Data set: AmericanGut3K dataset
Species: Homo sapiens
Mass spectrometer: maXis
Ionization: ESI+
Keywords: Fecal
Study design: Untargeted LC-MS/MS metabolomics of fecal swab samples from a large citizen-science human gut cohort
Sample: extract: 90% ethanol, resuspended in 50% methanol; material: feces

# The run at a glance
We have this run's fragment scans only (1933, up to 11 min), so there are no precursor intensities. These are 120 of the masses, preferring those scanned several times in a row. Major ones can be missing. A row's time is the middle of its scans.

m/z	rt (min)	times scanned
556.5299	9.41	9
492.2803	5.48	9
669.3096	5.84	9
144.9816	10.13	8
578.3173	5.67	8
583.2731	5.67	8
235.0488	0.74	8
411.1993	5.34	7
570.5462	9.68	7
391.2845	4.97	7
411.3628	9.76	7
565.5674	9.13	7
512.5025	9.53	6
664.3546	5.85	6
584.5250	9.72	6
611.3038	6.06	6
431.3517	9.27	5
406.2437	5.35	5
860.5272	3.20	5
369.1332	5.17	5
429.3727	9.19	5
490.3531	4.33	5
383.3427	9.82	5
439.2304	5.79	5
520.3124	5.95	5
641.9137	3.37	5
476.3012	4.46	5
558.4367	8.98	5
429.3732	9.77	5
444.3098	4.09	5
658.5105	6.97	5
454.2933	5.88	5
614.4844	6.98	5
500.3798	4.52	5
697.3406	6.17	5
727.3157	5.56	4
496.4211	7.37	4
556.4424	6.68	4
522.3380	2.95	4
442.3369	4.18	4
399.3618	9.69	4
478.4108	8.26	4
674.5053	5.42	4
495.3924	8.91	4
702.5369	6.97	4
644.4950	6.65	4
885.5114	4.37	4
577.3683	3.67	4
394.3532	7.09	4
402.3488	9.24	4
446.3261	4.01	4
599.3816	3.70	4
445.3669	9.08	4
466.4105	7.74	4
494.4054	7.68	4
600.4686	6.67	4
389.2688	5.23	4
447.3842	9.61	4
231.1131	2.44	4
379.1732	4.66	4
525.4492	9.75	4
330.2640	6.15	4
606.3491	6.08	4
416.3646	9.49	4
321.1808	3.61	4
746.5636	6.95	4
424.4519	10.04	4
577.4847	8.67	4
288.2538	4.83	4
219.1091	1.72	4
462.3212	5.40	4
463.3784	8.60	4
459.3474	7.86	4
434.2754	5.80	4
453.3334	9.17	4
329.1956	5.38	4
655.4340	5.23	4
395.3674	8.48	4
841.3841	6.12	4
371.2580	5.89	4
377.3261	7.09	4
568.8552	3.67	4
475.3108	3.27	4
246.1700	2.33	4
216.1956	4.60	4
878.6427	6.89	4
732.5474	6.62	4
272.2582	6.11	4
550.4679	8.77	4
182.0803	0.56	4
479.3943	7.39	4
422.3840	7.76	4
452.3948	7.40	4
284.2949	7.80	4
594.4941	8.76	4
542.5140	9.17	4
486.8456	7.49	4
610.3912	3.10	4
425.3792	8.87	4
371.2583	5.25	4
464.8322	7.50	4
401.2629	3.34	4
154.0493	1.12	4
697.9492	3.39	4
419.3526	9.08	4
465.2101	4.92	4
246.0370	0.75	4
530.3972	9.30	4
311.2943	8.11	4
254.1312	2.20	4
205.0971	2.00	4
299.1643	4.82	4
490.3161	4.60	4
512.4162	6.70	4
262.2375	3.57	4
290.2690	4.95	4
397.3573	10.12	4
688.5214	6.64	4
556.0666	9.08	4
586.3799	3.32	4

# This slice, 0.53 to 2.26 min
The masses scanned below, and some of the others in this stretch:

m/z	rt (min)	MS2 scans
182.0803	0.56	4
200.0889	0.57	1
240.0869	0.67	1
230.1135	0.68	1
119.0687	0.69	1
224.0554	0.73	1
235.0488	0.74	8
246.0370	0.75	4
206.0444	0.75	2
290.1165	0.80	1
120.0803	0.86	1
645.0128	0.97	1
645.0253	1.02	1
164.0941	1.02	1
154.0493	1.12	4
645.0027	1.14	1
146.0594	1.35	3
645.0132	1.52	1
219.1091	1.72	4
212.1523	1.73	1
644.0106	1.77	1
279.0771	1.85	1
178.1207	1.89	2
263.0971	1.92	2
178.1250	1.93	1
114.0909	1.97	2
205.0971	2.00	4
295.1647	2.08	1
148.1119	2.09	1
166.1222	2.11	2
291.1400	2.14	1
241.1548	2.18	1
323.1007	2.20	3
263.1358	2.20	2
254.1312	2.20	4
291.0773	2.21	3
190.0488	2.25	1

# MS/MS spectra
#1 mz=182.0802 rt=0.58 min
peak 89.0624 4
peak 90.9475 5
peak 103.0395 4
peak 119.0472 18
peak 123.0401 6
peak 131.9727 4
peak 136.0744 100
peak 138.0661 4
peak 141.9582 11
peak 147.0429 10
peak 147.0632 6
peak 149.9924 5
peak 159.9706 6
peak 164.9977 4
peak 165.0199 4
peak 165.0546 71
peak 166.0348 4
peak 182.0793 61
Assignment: [M+H]+ of C9H11NO3: Tyrosine, NC(Cc1ccc(O)cc1)C(=O)O. A better scan would help confirm this.
Possible structures for C9H11NO3 [M+H]+ (probability):
  Tyrosine, NC(Cc1ccc(O)cc1)C(=O)O: 91%
  none of these: 9%
Annotated peaks:
  m/z 103.0395 C4H7O3+ (loss of C5H5N)
  m/z 136.0744 C8H10NO+ tyrosine immonium
  m/z 147.0429 C9H7O2+ (loss of H2O + NH3)
  m/z 165.0546 C9H9O3+ (loss of NH3)
  m/z 182.0793 C9H12NO3+ precursor

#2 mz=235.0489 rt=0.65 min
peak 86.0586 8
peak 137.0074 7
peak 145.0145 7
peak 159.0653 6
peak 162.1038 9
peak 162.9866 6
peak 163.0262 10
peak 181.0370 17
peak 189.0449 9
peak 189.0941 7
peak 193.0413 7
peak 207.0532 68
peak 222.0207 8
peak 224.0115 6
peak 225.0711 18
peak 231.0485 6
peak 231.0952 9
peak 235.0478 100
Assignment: Reads as metal adduct ion. A better scan would help confirm this.

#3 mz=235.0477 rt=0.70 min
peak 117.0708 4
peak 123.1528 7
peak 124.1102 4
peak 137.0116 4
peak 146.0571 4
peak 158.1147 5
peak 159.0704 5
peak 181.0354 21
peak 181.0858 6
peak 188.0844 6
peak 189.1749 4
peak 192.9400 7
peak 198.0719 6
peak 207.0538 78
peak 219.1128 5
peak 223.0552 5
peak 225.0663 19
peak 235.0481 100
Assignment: Reads as metal adduct ion. A better scan would help confirm this.

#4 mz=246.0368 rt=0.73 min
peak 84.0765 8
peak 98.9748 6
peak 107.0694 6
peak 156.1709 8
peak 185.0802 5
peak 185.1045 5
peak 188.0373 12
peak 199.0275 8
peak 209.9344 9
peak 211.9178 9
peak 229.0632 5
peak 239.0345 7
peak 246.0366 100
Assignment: Best ion formula, uncertain: C10H9NNaO5+. Another ion of the same compound would help confirm this.

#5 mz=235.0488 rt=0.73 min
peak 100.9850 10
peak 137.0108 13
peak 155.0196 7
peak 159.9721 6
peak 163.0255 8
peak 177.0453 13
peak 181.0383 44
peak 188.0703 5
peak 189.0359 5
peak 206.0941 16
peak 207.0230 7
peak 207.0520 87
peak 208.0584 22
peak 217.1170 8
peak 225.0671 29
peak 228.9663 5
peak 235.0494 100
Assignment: Reads as metal adduct ion. A better scan would help confirm this.

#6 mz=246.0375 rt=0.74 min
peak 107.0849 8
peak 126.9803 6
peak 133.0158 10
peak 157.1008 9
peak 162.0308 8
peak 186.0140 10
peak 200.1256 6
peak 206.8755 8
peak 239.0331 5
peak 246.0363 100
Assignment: Composition C10H9NNaO5+; not identified further. Another ion of the same compound would help confirm this.

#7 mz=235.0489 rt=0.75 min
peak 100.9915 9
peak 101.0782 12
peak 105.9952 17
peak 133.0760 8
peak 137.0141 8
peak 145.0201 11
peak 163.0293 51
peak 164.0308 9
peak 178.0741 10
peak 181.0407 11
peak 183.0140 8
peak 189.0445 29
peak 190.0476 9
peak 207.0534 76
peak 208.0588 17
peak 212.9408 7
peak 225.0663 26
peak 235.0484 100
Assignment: Reads as metal adduct ion.

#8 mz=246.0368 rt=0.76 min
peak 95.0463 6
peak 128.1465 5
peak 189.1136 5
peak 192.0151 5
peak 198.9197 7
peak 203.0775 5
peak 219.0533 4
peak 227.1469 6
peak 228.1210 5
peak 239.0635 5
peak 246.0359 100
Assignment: Composition C10H9NNaO5+; not identified further. Another ion of the same compound would help confirm this.

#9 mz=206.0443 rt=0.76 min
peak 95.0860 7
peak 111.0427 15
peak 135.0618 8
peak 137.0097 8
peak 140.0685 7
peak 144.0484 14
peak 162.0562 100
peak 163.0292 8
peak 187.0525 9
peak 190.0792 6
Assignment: Best ion formula, uncertain: C10H8NO4+. A better scan would help confirm this.

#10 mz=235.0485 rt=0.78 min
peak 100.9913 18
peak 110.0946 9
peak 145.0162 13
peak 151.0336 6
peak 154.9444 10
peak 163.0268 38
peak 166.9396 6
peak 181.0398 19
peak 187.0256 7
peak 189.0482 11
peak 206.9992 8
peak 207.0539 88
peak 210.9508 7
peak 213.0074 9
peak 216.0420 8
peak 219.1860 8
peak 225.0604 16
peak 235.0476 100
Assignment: Reads as metal adduct ion.

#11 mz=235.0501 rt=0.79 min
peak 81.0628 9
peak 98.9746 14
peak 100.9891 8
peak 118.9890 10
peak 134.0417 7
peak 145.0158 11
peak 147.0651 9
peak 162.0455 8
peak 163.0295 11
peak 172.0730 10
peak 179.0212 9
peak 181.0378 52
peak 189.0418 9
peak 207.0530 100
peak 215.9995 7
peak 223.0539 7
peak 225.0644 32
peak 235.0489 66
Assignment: Reads as metal adduct ion. A better scan would help confirm this.

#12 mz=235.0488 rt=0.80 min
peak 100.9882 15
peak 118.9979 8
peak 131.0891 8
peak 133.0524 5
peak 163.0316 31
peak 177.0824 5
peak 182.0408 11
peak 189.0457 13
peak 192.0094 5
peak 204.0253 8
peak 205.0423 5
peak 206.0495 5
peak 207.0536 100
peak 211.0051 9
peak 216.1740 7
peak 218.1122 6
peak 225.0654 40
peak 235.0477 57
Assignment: Reads as metal adduct ion.

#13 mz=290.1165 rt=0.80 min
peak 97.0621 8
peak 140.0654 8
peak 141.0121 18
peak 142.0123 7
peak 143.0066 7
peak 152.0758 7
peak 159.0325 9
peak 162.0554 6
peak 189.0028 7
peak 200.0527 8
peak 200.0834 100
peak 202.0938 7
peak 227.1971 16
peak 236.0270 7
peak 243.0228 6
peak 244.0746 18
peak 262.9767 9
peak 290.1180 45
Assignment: Neutral losses: C2H6O to 244.0746. Low-mass fragments fit 142.0123 C5H4NO4+.

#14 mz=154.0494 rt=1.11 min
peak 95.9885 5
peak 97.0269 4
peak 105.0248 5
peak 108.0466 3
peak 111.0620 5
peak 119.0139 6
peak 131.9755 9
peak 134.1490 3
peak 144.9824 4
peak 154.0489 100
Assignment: Best ion formula, uncertain: C7H8NO3+.

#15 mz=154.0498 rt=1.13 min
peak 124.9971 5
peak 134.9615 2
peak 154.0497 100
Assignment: Composition C7H8NO3+; not identified further. A better scan would help confirm this.

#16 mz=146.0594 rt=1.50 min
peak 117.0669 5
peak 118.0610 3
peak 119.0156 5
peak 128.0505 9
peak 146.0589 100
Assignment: Best ion formula, uncertain: C9H8NO+. A better scan would help confirm this.

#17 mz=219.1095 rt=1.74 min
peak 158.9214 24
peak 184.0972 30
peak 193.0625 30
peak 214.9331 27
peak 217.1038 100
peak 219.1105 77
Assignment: Best ion formula, uncertain: C10H16N2NaO2+. Another ion of the same compound would help confirm this.

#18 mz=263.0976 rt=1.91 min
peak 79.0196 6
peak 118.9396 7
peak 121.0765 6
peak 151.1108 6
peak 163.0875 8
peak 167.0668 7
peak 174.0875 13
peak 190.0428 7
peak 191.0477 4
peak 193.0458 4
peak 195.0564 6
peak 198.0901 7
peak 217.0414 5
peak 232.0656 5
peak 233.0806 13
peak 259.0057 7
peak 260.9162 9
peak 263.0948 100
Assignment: Best ion formula, uncertain: C12H15N4OS+. A better scan would help confirm this.

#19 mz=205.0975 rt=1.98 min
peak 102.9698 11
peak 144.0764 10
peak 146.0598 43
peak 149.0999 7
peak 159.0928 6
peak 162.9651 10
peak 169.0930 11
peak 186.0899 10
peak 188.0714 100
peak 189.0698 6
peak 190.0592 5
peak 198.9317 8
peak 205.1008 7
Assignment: Likely Tryptophan, NC(Cc1c[nH]c2ccccc12)C(=O)O (C11H12N2O2, [M+H]+). A better scan would help confirm this.
Possible structures for C11H12N2O2 [M+H]+ (probability):
  Tryptophan, NC(Cc1c[nH]c2ccccc12)C(=O)O: 75%
  2-(1H-indol-3-ylmethylamino)acetic acid, O=C(O)CNCc1c[nH]c2ccccc12: 3%
  none of these: 22%
Annotated peaks:
  m/z 146.0598 C9H8NO+ (loss of C2H5NO)
  m/z 188.0714 C11H10NO2+ (loss of NH3)

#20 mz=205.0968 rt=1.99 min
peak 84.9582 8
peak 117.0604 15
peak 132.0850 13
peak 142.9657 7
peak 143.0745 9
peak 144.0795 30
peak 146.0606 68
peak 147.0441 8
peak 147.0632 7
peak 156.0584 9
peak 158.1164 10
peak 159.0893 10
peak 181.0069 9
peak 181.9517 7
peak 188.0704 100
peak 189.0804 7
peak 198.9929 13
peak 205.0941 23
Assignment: Likely Tryptophan, NC(Cc1c[nH]c2ccccc12)C(=O)O (C11H12N2O2, [M+H]+). Class: Indoles and derivatives. A better scan would help confirm this.
Possible structures for C11H12N2O2 [M+H]+ (probability):
  Tryptophan, NC(Cc1c[nH]c2ccccc12)C(=O)O: 84%
  none of these: 16%
Annotated peaks:
  m/z 144.0795 C10H10N+ (loss of CH3NO2)
  m/z 146.0606 C9H8NO+ (loss of C2H5NO)
  m/z 147.0441 C9H7O2+ (loss of C2H6N2)
  m/z 188.0704 C11H10NO2+ (loss of NH3)

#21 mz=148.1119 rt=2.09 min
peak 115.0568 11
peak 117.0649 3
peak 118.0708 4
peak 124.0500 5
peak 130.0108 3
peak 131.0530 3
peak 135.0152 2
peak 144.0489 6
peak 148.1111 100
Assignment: Best ion formula, uncertain: C10H14N+.

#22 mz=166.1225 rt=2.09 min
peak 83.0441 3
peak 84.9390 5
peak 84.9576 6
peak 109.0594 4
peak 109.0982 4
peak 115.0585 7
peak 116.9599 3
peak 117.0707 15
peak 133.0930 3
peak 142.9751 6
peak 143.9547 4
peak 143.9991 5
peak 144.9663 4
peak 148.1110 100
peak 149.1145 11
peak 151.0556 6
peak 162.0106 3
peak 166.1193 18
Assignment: Ranked ion formulas (unconfirmed): C10H16NO+, score 0.70. If right, neutral C10H15NO, [M+H]+. Neutral losses: H2O to 148.1110. Low-mass fragments fit 148.1110 C10H14N+.

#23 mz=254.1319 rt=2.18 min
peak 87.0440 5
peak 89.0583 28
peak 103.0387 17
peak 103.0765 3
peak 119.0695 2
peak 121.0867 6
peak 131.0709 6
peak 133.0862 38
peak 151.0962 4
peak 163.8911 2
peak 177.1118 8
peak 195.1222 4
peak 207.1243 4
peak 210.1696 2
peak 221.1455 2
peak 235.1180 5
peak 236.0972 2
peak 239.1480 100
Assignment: No annotation.

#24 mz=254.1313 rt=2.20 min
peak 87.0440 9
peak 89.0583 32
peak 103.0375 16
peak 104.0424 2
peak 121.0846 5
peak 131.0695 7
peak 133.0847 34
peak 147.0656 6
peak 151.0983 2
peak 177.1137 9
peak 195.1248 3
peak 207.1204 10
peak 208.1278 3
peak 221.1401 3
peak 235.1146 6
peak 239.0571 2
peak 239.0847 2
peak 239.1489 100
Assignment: Not annotated.

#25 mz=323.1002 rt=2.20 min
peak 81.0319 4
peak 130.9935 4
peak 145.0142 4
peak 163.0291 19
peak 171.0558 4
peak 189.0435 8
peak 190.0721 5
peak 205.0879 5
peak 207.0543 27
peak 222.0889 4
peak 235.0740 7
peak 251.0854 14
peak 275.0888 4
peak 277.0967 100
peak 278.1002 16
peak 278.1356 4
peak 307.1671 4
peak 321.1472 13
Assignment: Reads as metal adduct ion.

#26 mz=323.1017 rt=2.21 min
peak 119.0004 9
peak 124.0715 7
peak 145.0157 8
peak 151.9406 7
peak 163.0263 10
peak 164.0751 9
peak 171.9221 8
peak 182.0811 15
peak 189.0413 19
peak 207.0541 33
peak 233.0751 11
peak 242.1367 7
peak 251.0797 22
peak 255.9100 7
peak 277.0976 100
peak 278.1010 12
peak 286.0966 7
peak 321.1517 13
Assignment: Best ion formula, uncertain: C18H15N2O4+. A better scan would help confirm this.
Annotated peaks:
  m/z 163.0263 C8H5NO3+•
  m/z 189.0413 C10H7NO3+•
  m/z 207.0541 C13H7N2O+
  m/z 251.0797 C15H11N2O2+ (loss of C3H4O2)
  m/z 277.0976 C17H13N2O2+ (loss of CH2O2)

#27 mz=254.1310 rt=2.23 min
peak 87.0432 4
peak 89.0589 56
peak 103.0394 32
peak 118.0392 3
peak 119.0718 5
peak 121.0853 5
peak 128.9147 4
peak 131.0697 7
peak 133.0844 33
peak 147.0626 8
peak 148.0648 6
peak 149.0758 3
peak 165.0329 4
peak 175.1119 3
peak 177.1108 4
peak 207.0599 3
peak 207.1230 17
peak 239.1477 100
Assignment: Not annotated.

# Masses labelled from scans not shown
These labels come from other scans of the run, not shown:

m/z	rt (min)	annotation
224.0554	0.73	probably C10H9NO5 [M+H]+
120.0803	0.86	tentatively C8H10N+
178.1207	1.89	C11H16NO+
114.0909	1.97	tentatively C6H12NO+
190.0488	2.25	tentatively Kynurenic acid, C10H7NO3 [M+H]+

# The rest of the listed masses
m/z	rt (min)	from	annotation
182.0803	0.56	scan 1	likely Tyrosine, C9H11NO3 [M+H]+
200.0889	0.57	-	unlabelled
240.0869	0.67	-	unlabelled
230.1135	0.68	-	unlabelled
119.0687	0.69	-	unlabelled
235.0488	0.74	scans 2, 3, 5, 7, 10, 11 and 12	probably a metal adduct ion
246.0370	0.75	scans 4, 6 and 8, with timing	probably [M+Na]+ of the molecule that gives 224.0554 (C10H9NO5)
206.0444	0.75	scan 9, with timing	probably [M+H-H2O]+ of the molecule that gives 224.0554 (C10H9NO5)
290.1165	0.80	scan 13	unlabelled
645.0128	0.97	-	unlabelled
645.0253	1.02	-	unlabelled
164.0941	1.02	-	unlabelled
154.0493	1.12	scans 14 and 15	tentatively C7H8NO3+
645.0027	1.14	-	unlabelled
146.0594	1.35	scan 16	tentatively C9H8NO+
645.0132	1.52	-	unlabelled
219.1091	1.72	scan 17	tentatively C10H16N2NaO2+
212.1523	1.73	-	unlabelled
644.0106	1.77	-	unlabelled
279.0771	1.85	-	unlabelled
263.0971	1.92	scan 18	tentatively C12H15N4OS+
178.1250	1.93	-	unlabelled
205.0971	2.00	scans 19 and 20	likely Tryptophan, C11H12N2O2 [M+H]+
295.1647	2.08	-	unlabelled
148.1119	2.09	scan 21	tentatively C10H14N+
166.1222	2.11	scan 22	unlabelled
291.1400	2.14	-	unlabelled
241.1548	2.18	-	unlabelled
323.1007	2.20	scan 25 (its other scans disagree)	probably a metal adduct ion
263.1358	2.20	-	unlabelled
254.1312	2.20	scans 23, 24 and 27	unlabelled
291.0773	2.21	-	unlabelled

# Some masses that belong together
- At 0.73 min, 3 masses probably come from one molecule, C10H9NO5: 224.0554 [M+H]+, 246.0370 [M+Na]+ and 206.0444 [M+H-H2O]+.